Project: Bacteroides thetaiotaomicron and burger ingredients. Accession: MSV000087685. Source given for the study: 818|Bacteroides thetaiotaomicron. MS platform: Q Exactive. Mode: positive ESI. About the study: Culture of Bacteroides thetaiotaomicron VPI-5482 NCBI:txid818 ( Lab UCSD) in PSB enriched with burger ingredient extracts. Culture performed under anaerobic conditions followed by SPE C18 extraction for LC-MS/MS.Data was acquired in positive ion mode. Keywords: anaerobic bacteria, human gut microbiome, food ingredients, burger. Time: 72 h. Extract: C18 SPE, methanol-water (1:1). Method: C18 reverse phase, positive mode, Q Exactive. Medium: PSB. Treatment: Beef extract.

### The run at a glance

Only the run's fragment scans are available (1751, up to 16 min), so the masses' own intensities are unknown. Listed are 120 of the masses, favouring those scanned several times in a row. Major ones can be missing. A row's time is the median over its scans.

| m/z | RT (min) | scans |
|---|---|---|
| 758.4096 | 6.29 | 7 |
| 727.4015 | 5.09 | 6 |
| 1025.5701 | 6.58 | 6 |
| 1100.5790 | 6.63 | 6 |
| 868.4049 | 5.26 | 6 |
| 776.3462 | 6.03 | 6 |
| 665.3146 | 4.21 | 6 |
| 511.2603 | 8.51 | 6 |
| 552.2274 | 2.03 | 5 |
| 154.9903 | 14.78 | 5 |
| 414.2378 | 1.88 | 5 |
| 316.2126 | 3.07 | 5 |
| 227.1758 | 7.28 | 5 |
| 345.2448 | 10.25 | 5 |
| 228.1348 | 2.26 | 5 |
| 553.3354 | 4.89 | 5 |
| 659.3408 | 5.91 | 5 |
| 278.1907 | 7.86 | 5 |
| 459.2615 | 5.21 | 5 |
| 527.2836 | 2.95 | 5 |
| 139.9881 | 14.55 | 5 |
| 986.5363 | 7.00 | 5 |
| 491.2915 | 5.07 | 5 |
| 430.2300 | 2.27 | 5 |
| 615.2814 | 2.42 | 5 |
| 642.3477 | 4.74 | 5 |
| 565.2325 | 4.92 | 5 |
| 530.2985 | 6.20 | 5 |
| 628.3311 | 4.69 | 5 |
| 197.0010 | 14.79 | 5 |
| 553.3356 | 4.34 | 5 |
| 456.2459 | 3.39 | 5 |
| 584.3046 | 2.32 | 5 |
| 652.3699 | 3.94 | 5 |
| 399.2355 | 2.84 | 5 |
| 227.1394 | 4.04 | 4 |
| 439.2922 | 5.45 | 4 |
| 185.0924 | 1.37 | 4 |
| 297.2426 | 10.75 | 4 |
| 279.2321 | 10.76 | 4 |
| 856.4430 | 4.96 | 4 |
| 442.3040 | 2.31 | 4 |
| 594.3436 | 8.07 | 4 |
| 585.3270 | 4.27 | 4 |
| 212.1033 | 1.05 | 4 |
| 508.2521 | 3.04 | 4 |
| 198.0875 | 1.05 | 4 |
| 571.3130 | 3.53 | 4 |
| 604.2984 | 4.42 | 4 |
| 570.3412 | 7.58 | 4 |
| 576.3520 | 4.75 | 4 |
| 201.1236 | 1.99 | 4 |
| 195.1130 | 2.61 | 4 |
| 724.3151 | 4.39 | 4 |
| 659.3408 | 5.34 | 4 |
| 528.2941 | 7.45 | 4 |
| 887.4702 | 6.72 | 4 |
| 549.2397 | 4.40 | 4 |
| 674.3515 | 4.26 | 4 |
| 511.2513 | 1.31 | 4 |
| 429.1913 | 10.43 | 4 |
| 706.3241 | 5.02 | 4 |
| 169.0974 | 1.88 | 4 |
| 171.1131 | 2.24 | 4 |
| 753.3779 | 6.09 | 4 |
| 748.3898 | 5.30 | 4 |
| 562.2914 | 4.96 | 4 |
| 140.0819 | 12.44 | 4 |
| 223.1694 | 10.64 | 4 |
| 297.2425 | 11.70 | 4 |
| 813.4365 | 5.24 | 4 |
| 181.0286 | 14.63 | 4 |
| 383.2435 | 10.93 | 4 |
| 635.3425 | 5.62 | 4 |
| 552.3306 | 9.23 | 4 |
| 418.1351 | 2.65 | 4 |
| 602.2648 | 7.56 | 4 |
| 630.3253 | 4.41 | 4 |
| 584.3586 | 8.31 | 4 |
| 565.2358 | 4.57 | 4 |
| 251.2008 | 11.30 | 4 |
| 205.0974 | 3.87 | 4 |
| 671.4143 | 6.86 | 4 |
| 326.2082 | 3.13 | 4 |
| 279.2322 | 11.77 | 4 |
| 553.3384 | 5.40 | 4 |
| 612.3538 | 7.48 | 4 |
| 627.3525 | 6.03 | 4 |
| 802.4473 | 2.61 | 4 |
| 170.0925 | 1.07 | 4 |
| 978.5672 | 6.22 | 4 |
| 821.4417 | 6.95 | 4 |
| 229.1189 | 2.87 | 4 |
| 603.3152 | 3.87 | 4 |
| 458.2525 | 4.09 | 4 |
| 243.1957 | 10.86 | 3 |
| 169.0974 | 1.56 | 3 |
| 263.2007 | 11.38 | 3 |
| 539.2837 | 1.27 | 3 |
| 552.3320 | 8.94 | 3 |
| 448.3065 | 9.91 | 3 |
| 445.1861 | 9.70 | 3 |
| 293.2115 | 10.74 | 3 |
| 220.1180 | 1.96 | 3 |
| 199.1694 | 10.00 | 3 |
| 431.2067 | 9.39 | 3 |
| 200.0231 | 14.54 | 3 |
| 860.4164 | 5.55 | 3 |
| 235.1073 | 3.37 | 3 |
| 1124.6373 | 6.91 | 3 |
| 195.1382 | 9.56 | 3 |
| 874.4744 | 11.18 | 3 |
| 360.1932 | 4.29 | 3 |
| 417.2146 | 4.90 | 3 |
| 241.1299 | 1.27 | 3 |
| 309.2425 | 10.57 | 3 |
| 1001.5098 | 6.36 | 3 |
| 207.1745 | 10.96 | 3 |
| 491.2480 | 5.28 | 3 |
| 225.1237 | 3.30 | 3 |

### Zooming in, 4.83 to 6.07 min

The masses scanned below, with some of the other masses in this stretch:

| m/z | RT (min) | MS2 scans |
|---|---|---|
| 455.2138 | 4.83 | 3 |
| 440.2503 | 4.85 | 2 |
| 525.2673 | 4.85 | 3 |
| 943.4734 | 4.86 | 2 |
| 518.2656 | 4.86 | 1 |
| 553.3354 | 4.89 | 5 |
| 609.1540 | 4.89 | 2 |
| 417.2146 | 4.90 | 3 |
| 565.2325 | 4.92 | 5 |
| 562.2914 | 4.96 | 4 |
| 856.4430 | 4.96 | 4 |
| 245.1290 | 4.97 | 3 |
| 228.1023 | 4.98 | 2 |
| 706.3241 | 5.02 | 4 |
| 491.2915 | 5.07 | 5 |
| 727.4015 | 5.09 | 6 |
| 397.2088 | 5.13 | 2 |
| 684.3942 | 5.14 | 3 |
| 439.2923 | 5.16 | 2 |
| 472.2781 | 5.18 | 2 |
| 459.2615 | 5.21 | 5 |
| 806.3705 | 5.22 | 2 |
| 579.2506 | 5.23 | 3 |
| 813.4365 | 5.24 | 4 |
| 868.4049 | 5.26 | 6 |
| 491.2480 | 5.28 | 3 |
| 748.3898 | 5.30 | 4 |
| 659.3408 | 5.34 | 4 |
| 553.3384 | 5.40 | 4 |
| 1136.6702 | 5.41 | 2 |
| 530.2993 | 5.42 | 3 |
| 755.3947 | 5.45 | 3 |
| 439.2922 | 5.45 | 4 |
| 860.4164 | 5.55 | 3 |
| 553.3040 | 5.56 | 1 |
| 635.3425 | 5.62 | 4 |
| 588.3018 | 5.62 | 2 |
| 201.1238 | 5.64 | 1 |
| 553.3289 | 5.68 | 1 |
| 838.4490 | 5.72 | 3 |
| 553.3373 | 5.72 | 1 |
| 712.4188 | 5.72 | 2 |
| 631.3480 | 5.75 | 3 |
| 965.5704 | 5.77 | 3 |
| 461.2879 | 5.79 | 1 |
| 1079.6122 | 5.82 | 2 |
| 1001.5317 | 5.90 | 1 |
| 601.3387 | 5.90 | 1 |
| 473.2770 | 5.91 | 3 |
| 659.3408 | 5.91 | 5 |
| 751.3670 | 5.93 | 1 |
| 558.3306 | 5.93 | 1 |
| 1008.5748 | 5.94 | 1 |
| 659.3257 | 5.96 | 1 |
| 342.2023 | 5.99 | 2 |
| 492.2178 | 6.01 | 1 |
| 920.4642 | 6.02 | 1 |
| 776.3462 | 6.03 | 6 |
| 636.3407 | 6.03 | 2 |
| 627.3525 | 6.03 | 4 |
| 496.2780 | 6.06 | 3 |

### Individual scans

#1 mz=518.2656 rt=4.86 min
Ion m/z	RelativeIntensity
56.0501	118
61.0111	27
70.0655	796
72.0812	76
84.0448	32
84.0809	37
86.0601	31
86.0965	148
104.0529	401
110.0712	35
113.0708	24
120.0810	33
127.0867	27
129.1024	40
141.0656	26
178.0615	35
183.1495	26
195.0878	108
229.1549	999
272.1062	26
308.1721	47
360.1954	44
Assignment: C22H40N5O7S+; most likely C22H39N5O7S as [M+H]+. No structure assigned.
Annotated peaks: 56.0501 C3H6N+; 70.0655 C4H8N+; 72.0812 C4H10N+; 86.0965 C5H12N+; 104.0529 C4H10NS+; 129.1024 C6H13N2O+; 195.0878 C8H11N4O2+; 229.1549 C11H21N2O3+; 308.1721 C14H22N5O3+; 360.1954 C16H30N3O4S+

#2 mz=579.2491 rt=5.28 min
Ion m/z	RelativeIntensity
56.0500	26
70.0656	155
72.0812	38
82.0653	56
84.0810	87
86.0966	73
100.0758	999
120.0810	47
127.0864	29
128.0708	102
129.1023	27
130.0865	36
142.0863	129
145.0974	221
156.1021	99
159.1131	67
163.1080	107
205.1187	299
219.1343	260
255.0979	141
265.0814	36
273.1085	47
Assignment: The ion is C23H39N4O13+. Class: Carboxylic acids and derivatives.
Annotated peaks: 70.0656 C4H8N+; 82.0653 C5H8N+; 84.0810 C5H10N+; 86.0966 C5H12N+; 100.0758 C5H10NO+; 120.0810 C8H10N+; 128.0708 C6H10NO2+; 142.0863 C7H12NO2+; 145.0974 C6H13N2O2+; 156.1021 C8H14NO2+; 159.1131 C7H15N2O2+; 163.1080 C6H15N2O3+; 205.1187 C8H17N2O4+; 219.1343 C9H19N2O4+; 255.0979 C11H15N2O5+; 273.1085 C11H17N2O6+

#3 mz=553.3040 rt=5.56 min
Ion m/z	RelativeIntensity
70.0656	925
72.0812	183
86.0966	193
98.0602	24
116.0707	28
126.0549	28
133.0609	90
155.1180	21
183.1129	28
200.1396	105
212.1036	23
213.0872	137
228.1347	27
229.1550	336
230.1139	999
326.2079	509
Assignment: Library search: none. No confident formula. By mass alone: 86.0966 C5H12N+, 72.0812 C4H10N+, 70.0656 C4H8N+. Commonly read as 86.0966 (leucine or isoleucine immonium), 70.0656 (proline immonium), though other structures fit.

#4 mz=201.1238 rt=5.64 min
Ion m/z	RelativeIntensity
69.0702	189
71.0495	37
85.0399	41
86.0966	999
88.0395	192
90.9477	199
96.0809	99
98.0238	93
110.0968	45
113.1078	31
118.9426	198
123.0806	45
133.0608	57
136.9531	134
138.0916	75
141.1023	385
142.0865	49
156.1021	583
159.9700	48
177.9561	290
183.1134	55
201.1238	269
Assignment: Best ion formula, uncertain: C9H17N2O3+.
Annotated peaks: 69.0702 C5H9+; 85.0399 C3H5N2O+; 86.0966 C5H12N+; 88.0395 C3H6NO2+; 96.0809 C6H10N+; 98.0238 C4H4NO2+; 110.0968 C7H12N+ loss of C2H5NO3; 123.0806 C8H11O+ loss of CH6N2O2; 133.0608 C4H9N2O3+ loss of C5H8; 138.0916 C8H12NO+ loss of CH5NO2; 141.1023 C7H13N2O+ loss of C2H4O2; 142.0865 C7H12NO2+ loss of C2H5NO; 156.1021 C8H14NO2+ loss of CH3NO; 183.1134 C9H15N2O2+ loss of H2O; 201.1238 precursor

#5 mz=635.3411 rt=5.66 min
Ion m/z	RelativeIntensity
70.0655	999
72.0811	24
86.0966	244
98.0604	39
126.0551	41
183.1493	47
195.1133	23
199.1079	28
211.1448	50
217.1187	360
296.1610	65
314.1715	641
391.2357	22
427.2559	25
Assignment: Best ion formula, uncertain: C30H47N6O9+.
Annotated peaks: 70.0655 C4H8N+; 86.0966 C5H12N+; 126.0551 C6H8NO2+; 183.1493 C10H19N2O+; 211.1448 C11H19N2O2+; 217.1187 C9H17N2O4+; 296.1610 C14H22N3O4+; 314.1715 C14H24N3O5+

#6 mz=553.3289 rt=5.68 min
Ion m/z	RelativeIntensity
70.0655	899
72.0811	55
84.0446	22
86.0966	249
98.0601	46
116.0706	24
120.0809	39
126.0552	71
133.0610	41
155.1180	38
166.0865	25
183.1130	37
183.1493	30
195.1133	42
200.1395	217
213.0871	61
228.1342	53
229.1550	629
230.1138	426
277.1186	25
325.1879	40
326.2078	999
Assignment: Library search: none. No confident formula. By mass alone: 126.0552 C6H8NO2+, 86.0966 C5H12N+, 72.0811 C4H10N+, 70.0655 C4H8N+. Commonly read as 86.0966 (leucine or isoleucine immonium), 70.0655 (proline immonium), though other structures fit.

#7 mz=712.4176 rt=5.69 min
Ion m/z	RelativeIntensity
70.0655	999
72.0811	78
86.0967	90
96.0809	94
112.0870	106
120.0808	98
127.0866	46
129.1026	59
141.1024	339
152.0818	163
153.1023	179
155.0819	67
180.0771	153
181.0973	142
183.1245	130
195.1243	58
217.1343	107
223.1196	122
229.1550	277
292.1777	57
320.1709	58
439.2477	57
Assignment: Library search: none. No confident formula. By mass alone: 155.0819 C7H11N2O2+, 153.1023 C8H13N2O+, 152.0818 C7H10N3O+, 141.1024 C7H13N2O+, 129.1026 C6H13N2O+, 120.0808 C8H10N+, 112.0870 C5H10N3+, 96.0809 C6H10N+, 86.0967 C5H12N+, 72.0811 C4H10N+, 70.0655 C4H8N+. Commonly read as 70.0655 (proline immonium), though other structures fit.

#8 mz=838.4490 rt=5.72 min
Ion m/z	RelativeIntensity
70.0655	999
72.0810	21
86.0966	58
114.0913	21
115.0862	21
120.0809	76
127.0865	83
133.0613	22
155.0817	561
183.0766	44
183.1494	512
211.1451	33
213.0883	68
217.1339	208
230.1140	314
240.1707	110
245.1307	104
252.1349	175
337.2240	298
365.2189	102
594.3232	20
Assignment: Tentatively CCC(C)C(NC(=O)C1CCCN1C(=O)CNC(=O)C1CCCN1C(=O)C(Cc1ccccc1)NC(=O)C1CCCN1)C(=O)N1CCCC1C(=O)NC(CC(N)=O)C(=O)O or a related isomer (C41H59N9O10, [M+H]+). Class: Peptidomimetics.
Candidates for C41H59N9O10 [M+H]+, with the chance of each: CCC(C)C(NC(=O)C1CCCN1C(=O)CNC(=O)C1CCCN1C(=O)C(Cc1ccccc1)NC(=O)C1CCCN1)C(=O)N1CCCC1C(=O)NC(CC(N)=O)C(=O)O (0.42); CC(C)CC(NC(=O)C1CCCN1C(=O)CNC(=O)C1CCCN1C(=O)C(Cc1ccccc1)NC(=O)C1CCCN1)C(=O)N1CCCC1C(=O)NC(CC(N)=O)C(=O)O (in silico) (0.03); none of these (0.55)
Annotated peaks: 70.0655 C4H8N+; 86.0966 C5H12N+; 120.0809 C8H10N+; 127.0865 C6H11N2O+; 155.0817 C7H11N2O2+; 183.0766 C8H11N2O3+; 183.1494 C10H19N2O+; 217.1339 C13H17N2O+; 230.1140 C9H16N3O4+; 240.1707 C12H22N3O2+; 252.1349 C12H18N3O3+

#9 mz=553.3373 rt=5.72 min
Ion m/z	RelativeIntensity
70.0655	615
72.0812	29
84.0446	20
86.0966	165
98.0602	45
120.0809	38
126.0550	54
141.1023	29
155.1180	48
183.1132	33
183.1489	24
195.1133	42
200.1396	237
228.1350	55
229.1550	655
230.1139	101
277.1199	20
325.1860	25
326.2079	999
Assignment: Tentatively CCC(C)C(NC(=O)C(N)CC(N)=O)C(=O)N1CCCC1C(=O)N1CCCC1C(=O)NC(CC(C)C)C(=O)O or a related isomer (C26H44N6O7, [M+H]+). Class: Polypeptides. This scan alone may not settle the call.
Candidates for C26H44N6O7 [M+H]+, with the chance of each: CCC(C)C(NC(=O)C(N)CC(N)=O)C(=O)N1CCCC1C(=O)N1CCCC1C(=O)NC(CC(C)C)C(=O)O (0.28); CCC(C)C(NC(=O)C1CCCN1C(=O)C1CCCN1C(=O)C(NC(=O)C(N)CC(N)=O)C(C)CC)C(=O)O (in silico) (0.08); none of these (0.64)
Annotated peaks: 70.0655 C4H8N+; 86.0966 C5H12N+; 98.0602 C5H8NO+; 126.0550 C6H8NO2+; 155.1180 C8H15N2O+; 195.1133 C10H15N2O2+; 200.1396 C9H18N3O2+; 228.1350 C10H18N3O3+; 229.1550 C11H21N2O3+; 230.1139 C9H16N3O4+; 326.2079 C16H28N3O4+

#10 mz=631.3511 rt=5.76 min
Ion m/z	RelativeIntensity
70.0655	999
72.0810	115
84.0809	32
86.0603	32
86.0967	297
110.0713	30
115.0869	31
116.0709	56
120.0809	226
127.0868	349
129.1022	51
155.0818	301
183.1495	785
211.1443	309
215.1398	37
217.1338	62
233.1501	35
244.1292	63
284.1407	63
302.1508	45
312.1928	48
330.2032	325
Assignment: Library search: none. No confident formula. By mass alone: 155.0818 C7H11N2O2+, 129.1022 C6H13N2O+, 127.0868 C6H11N2O+, 120.0809 C8H10N+, 116.0709 C5H10NO2+, 86.0967 C5H12N+, 72.0810 C4H10N+, 70.0655 C4H8N+. Commonly read as 120.0809 (phenylalanine immonium), 86.0967 (leucine or isoleucine immonium), 70.0655 (proline immonium), though other structures fit.

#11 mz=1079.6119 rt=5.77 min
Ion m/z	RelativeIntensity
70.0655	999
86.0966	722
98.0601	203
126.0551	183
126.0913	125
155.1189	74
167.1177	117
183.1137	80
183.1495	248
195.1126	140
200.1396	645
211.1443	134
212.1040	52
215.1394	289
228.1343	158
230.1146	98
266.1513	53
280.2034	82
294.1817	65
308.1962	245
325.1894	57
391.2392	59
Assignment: Tentatively CCC(C)C(NC(=O)C(N)CC(N)=O)C(=O)N1CCCC1C(=O)N1CCCC1C(=O)NC(CC(C)C)C(=O)NC(C(=O)NC(CCC(N)=O)C(=O)NC(C(=O)N1CCCC1C(=O)NC(C(=O)O)C(C)C)C(C)O)C(C)O or a related isomer (C49H82N12O15, [M+H]+).
Candidates for C49H82N12O15 [M+H]+, with the chance of each: CCC(C)C(NC(=O)C(N)CC(N)=O)C(=O)N1CCCC1C(=O)N1CCCC1C(=O)NC(CC(C)C)C(=O)NC(C(=O)NC(CCC(N)=O)C(=O)NC(C(=O)N1CCCC1C(=O)NC(C(=O)O)C(C)C)C(C)O)C(C)O (0.25); none of these (0.75)
Annotated peaks: 70.0655 C4H8N+; 86.0966 C5H12N+; 98.0601 C5H8NO+; 126.0551 C6H8NO2+; 126.0913 C7H12NO+; 155.1189 C8H15N2O+; 167.1177 C9H15N2O+; 183.1137 C9H15N2O2+; 183.1495 C10H19N2O+; 195.1126 C10H15N2O2+; 200.1396 C9H18N3O2+; 211.1443 C11H19N2O2+; 212.1040 C9H14N3O3+; 215.1394 C10H19N2O3+; 228.1343 C10H18N3O3+; 294.1817 C15H24N3O3+; 325.1894 C16H21N8+

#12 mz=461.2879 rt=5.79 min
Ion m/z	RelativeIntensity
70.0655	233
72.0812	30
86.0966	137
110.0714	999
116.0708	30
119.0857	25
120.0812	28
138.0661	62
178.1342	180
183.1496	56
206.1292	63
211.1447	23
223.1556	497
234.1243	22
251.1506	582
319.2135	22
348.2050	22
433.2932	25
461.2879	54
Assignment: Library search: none. Tentative formulas, best first: C23H37N6O4+ 0.16. By mass alone: 138.0661 C6H8N3O+, 110.0714 C5H8N3+, 86.0966 C5H12N+, 70.0655 C4H8N+. Commonly read as 110.0714 (histidine immonium), 70.0655 (proline immonium), though other structures fit.

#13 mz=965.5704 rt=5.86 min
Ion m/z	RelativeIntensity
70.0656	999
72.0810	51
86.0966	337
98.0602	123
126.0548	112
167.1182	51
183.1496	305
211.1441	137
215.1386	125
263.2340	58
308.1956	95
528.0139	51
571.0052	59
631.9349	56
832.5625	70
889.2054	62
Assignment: Best ion formula, uncertain: C45H77N10O13+.
Candidates for C45H76N10O13 [M+H]+, with the chance of each: CCC(C)C(N)C(=O)N1CCCC1C(=O)N1CCCC1C(=O)NC(CC(C)C)C(=O)NC(C(=O)NC(CCC(N)=O)C(=O)NC(C(=O)N1CCCC1C(=O)NC(C(=O)O)C(C)C)C(C)O)C(C)O (0.12); none of these (0.88)
Annotated peaks: 70.0656 C4H8N+; 72.0810 C4H10N+; 86.0966 C5H12N+; 98.0602 C5H8NO+; 126.0548 C6H8NO2+; 167.1182 C9H15N2O+; 183.1496 C10H19N2O+; 211.1441 C11H19N2O2+; 215.1386 C10H19N2O3+; 263.2340 C13H31N2O3+; 308.1956 C12H22N9O+

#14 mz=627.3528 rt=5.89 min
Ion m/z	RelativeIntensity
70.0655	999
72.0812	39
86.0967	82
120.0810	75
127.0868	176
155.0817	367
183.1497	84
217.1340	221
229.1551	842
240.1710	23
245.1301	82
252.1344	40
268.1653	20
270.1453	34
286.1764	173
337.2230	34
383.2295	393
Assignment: Likely Isoleucine, L-prolyl-phenylalanyl-prolylglycyl-prolyl-, CCC(C)C(NC(=O)C1CCCN1C(=O)CNC(=O)C1CCCN1C(=O)C(Cc1ccccc1)NC(=O)C1CCCN1)C(=O)O or a close isomer (C32H46N6O7, [M+H]+). Class: Polypeptides.
Annotated peaks: 70.0655 C4H8N+; 86.0967 C5H12N+; 120.0810 C8H10N+; 127.0868 C6H11N2O+; 155.0817 C7H11N2O2+; 183.1497 C10H19N2O+; 217.1340 C13H17N2O+; 229.1551 C11H21N2O3+; 252.1344 C12H18N3O3+; 286.1764 C13H24N3O4+; 383.2295 C18H31N4O5+

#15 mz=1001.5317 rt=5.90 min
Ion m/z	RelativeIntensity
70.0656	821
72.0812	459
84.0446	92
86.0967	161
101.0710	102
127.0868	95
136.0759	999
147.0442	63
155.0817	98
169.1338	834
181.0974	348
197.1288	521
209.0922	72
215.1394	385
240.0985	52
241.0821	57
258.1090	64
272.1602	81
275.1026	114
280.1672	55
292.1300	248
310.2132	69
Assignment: Likely CC(C)CC(NC(=O)C(NC(=O)C1CCCN1C(=O)C(CCC(=O)O)NC(=O)C(CCC(N)=O)NC(=O)C(N)Cc1ccc(O)cc1)C(C)C)C(=O)NCC(=O)N1CCCC1C(=O)NC(C(=O)O)C(C)C or a close isomer (C47H72N10O14, [M+H]+). Class: Carboxylic acids and derivatives.
Annotated peaks: 70.0656 C4H8N+; 72.0812 C4H10N+; 84.0446 C4H6NO+; 86.0967 C5H12N+; 101.0710 C4H9N2O+; 127.0868 C6H11N2O+; 136.0759 C8H10NO+; 147.0442 C9H7O2+; 155.0817 C7H11N2O2+; 169.1338 C9H17N2O+; 181.0974 C9H13N2O2+; 197.1288 C10H17N2O2+; 209.0922 C10H13N2O3+; 215.1394 C10H19N2O3+; 240.0985 C10H14N3O4+; 241.0821 C10H13N2O5+; 258.1090 C10H16N3O5+; 272.1602 C12H22N3O4+; 275.1026 C14H15N2O4+; 310.2132 C16H28N3O3+

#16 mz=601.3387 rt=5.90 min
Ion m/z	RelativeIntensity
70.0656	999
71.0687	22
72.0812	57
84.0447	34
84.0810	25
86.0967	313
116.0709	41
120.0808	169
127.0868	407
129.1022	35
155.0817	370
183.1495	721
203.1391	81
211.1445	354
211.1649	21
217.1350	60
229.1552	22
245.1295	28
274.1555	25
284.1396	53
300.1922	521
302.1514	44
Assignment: The ion is C30H45N6O7+. Class: Polypeptides.
Annotated peaks: 70.0656 C4H8N+; 72.0812 C4H10N+; 86.0967 C5H12N+; 116.0709 C5H10NO2+; 120.0808 C8H10N+; 127.0868 C6H11N2O+; 155.0817 C7H11N2O2+; 183.1495 C10H19N2O+; 203.1391 C9H19N2O3+; 211.1445 C11H19N2O2+; 284.1396 C16H18N3O2+; 300.1922 C14H26N3O4+

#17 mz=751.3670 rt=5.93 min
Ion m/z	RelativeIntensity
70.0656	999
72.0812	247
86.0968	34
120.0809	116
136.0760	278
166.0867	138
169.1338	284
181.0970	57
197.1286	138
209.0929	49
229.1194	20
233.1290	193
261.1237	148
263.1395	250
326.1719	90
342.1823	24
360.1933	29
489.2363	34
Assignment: Tentatively CC(C)C(NC(=O)C1CCCN1C(=O)C(N)Cc1ccc(O)cc1)C(=O)NC(CCC(=O)O)C(=O)N1CCCC1C(=O)NC(Cc1ccccc1)C(=O)O or a related isomer (C38H50N6O10, [M+H]+). Class: Carboxylic acids and derivatives.
Annotated peaks: 70.0656 C4H8N+; 72.0812 C4H10N+; 120.0809 C8H10N+; 136.0760 C8H10NO+; 166.0867 C9H12NO2+; 169.1338 C9H17N2O+; 181.0970 C9H13N2O2+; 197.1286 C10H17N2O2+; 209.0929 C10H13N2O3+; 233.1290 C13H17N2O2+; 261.1237 C14H17N2O3+; 263.1395 C14H19N2O3+; 326.1719 C15H24N3O5+

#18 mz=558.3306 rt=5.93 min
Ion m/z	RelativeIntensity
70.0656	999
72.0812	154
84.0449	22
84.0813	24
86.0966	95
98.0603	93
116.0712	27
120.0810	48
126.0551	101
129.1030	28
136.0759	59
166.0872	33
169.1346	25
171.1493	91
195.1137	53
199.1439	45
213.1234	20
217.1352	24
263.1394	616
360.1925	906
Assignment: Likely CC(C)C(N)C(=O)NC(C(=O)N1CCCC1C(=O)N1CCCC1C(=O)NC(Cc1ccccc1)C(=O)O)C(C)C or a close isomer (C29H43N5O6, [M+H]+). Class: Polypeptides.
Annotated peaks: 70.0656 C4H8N+; 72.0812 C4H10N+; 86.0966 C5H12N+; 98.0603 C5H8NO+; 120.0810 C8H10N+; 126.0551 C6H8NO2+; 136.0759 C8H10NO+; 171.1493 C9H19N2O+; 195.1137 C10H15N2O2+; 199.1439 C10H19N2O2+; 263.1394 C14H19N2O3+; 360.1925 C19H26N3O4+

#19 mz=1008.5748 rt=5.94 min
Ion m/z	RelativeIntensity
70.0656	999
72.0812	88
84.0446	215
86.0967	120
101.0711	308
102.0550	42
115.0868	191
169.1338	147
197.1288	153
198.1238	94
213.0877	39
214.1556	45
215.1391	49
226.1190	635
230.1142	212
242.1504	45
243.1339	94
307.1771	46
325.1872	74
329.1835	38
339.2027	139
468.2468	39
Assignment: Best ion formula, uncertain: C46H78N11O14+.
Annotated peaks: 70.0656 C4H8N+; 72.0812 C4H10N+; 84.0446 C4H6NO+; 86.0967 C5H12N+; 101.0711 C4H9N2O+; 102.0550 C4H8NO2+; 115.0868 C5H11N2O+; 169.1338 C9H17N2O+; 197.1288 C10H17N2O2+; 198.1238 C9H16N3O2+; 214.1556 C10H20N3O2+; 215.1391 C10H19N2O3+; 226.1190 C10H16N3O3+; 230.1142 C9H16N3O4+; 242.1504 C11H20N3O3+; 243.1339 C11H19N2O4+; 307.1771 C15H23N4O3+

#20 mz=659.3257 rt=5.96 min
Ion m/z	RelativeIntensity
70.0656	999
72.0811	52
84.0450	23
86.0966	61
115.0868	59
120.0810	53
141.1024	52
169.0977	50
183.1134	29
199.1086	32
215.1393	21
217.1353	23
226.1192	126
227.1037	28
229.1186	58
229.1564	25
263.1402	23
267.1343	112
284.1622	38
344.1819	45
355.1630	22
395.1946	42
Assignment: Best ion formula, uncertain: C28H47N6O12+. The call may need more than this one scan.
Annotated peaks: 70.0656 C4H8N+; 72.0811 C4H10N+; 86.0966 C5H12N+; 115.0868 C5H11N2O+; 120.0810 C8H10N+; 141.1024 C7H13N2O+; 169.0977 C8H13N2O2+; 226.1192 C10H16N3O3+; 229.1186 C10H17N2O4+; 267.1343 C13H19N2O4+; 344.1819 C15H26N3O6+

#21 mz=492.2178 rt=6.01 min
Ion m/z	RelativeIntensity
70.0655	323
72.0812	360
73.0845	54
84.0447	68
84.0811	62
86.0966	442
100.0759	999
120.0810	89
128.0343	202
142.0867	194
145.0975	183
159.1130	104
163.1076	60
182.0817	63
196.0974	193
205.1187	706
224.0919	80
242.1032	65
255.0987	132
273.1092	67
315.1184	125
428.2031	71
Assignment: C20H34N3O11+; most likely C20H33N3O11 as [M+H]+. No structure assigned. Class: Carboxylic acids and derivatives.
Candidates for C20H33N3O11 [M+H]+, with the chance of each: CC(=O)N(O)CCCCC(NC(=O)CC(O)(CC(=O)NC(CC(C)C)C(=O)O)C(=O)O)C(=O)O (in silico) (0.06); CC(=O)N(O)CCCCC(NC(=O)CC(O)(CC(=O)O)C(=O)NC(CC(C)C)C(=O)O)C(=O)O (in silico) (0.04); none of these (0.90)
Annotated peaks: 70.0655 C4H8N+; 72.0812 C4H10N+; 84.0447 C4H6NO+; 84.0811 C5H10N+; 86.0966 C5H12N+; 100.0759 C5H10NO+; 120.0810 C8H10N+; 128.0343 C5H6NO3+; 142.0867 C7H12NO2+; 145.0975 C6H13N2O2+; 159.1130 C7H15N2O2+; 163.1076 C6H15N2O3+; 182.0817 C9H12NO3+; 196.0974 C10H14NO3+; 205.1187 C8H17N2O4+; 224.0919 C11H14NO4+; 242.1032 C11H16NO5+; 255.0987 C11H15N2O5+; 273.1092 C11H17N2O6+; 315.1184 C13H19N2O7+; 428.2031 C19H30N3O8+ loss of CH2O2 + H2O

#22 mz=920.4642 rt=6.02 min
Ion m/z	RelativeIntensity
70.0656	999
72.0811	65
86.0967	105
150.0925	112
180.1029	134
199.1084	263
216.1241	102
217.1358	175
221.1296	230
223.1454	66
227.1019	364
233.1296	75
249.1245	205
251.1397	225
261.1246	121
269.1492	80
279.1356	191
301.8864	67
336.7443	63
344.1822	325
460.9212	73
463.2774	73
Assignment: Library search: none. No confident formula. By mass alone: 86.0967 C5H12N+, 72.0811 C4H10N+, 70.0656 C4H8N+. Commonly read as 70.0656 (proline immonium), though other structures fit.

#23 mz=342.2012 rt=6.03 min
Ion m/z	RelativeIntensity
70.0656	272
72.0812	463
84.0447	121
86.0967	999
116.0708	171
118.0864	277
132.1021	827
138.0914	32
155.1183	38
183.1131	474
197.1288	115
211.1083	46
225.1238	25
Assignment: C16H28N3O5+; most likely C16H27N3O5 as [M+H]+. No structure assigned. Class: Carboxylic acids and derivatives.
Candidates for C16H27N3O5 [M+H]+, with the chance of each: CC(C)CC(NC(=O)C(NC(=O)C1CCC(=O)N1)C(C)C)C(=O)O (in silico) (0.09); CCC(C)C(NC(=O)C(NC(=O)C1CCC(=O)N1)C(C)C)C(=O)O (in silico) (0.04); none of these (0.87)
Annotated peaks: 70.0656 C4H8N+; 72.0812 C4H10N+; 84.0447 C4H6NO+; 86.0967 C5H12N+; 116.0708 C5H10NO2+; 118.0864 C5H12NO2+; 132.1021 C6H14NO2+; 183.1131 C9H15N2O2+; 197.1288 C10H17N2O2+; 211.1083 C10H15N2O3+

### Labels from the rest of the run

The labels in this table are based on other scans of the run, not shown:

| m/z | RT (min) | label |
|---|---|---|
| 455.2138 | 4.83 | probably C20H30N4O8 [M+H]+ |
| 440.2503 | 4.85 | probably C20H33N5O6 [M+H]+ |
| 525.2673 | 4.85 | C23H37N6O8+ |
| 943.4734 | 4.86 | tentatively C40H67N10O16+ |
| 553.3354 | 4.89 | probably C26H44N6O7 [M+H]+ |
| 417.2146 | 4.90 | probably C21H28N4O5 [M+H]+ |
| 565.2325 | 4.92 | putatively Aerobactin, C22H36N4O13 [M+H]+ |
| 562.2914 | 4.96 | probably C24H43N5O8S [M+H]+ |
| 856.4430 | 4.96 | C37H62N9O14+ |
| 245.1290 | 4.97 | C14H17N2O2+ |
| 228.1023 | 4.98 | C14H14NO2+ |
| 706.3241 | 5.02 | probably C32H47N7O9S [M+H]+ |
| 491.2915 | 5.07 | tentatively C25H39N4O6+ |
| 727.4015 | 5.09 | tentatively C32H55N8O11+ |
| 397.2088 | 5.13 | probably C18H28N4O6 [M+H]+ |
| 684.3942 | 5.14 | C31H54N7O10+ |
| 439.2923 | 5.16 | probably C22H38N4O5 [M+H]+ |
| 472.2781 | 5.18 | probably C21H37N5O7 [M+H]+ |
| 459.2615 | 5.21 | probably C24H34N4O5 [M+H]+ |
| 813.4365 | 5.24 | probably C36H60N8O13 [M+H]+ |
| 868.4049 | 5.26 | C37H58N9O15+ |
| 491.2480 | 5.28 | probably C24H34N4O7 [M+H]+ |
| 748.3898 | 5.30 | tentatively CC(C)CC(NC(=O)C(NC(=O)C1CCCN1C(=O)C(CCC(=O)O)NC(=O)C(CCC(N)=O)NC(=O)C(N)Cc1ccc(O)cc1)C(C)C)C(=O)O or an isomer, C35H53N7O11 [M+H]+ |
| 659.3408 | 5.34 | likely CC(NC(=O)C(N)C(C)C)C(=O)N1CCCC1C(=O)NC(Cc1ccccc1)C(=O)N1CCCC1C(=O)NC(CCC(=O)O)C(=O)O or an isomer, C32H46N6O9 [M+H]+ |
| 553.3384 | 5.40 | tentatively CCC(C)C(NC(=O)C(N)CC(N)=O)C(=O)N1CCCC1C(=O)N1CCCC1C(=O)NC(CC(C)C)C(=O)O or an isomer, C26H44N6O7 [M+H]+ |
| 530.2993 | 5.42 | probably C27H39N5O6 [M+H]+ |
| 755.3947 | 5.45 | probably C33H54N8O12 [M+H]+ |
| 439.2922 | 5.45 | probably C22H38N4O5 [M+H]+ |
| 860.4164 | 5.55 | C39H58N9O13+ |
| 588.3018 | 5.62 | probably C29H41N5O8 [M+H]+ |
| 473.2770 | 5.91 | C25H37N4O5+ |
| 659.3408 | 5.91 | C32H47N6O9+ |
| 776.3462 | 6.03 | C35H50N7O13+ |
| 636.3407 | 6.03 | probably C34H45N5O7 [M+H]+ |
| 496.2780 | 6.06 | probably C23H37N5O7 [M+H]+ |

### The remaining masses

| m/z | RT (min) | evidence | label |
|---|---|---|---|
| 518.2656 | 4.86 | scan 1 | probably C22H39N5O7S [M+H]+ |
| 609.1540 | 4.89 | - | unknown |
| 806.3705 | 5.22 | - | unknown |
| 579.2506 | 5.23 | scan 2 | C23H39N4O13+ |
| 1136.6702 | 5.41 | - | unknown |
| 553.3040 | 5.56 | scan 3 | unknown |
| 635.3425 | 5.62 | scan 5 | tentatively C30H47N6O9+ |
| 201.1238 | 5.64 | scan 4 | tentatively C9H17N2O3+ |
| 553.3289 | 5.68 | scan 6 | unknown |
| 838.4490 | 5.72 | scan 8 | tentatively CCC(C)C(NC(=O)C1CCCN1C(=O)CNC(=O)C1CCCN1C(=O)C(Cc1ccccc1)NC(=O)C1CCCN1)C(=O)N1CCCC1C(=O)NC(CC(N)=O)C(=O)O or an isomer, C41H59N9O10 [M+H]+ |
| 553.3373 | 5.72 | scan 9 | tentatively CCC(C)C(NC(=O)C(N)CC(N)=O)C(=O)N1CCCC1C(=O)N1CCCC1C(=O)NC(CC(C)C)C(=O)O or an isomer, C26H44N6O7 [M+H]+ |
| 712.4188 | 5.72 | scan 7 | unknown |
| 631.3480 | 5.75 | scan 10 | unknown |
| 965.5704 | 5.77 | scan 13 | tentatively C45H77N10O13+ |
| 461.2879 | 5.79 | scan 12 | unknown |
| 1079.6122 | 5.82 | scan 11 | tentatively CCC(C)C(NC(=O)C(N)CC(N)=O)C(=O)N1CCCC1C(=O)N1CCCC1C(=O)NC(CC(C)C)C(=O)NC(C(=O)NC(CCC(N)=O)C(=O)NC(C(=O)N1CCCC1C(=O)NC(C(=O)O)C(C)C)C(C)O)C(C)O or an isomer, C49H82N12O15 [M+H]+ |
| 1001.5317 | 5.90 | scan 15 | likely CC(C)CC(NC(=O)C(NC(=O)C1CCCN1C(=O)C(CCC(=O)O)NC(=O)C(CCC(N)=O)NC(=O)C(N)Cc1ccc(O)cc1)C(C)C)C(=O)NCC(=O)N1CCCC1C(=O)NC(C(=O)O)C(C)C or an isomer, C47H72N10O14 [M+H]+ |
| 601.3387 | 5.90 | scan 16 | C30H45N6O7+ |
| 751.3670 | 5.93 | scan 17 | tentatively CC(C)C(NC(=O)C1CCCN1C(=O)C(N)Cc1ccc(O)cc1)C(=O)NC(CCC(=O)O)C(=O)N1CCCC1C(=O)NC(Cc1ccccc1)C(=O)O or an isomer, C38H50N6O10 [M+H]+ |
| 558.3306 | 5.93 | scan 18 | likely CC(C)C(N)C(=O)NC(C(=O)N1CCCC1C(=O)N1CCCC1C(=O)NC(Cc1ccccc1)C(=O)O)C(C)C or an isomer, C29H43N5O6 [M+H]+ |
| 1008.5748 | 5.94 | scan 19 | tentatively C46H78N11O14+ |
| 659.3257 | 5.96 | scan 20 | tentatively C28H47N6O12+ |
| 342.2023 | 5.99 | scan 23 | probably C16H27N3O5 [M+H]+ |
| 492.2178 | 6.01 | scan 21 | probably C20H33N3O11 [M+H]+ |
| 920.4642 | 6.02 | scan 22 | unknown |
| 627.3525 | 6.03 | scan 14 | likely Isoleucine, L-prolyl-phenylalanyl-prolylglycyl-prolyl- or an isomer, C32H46N6O7 [M+H]+ |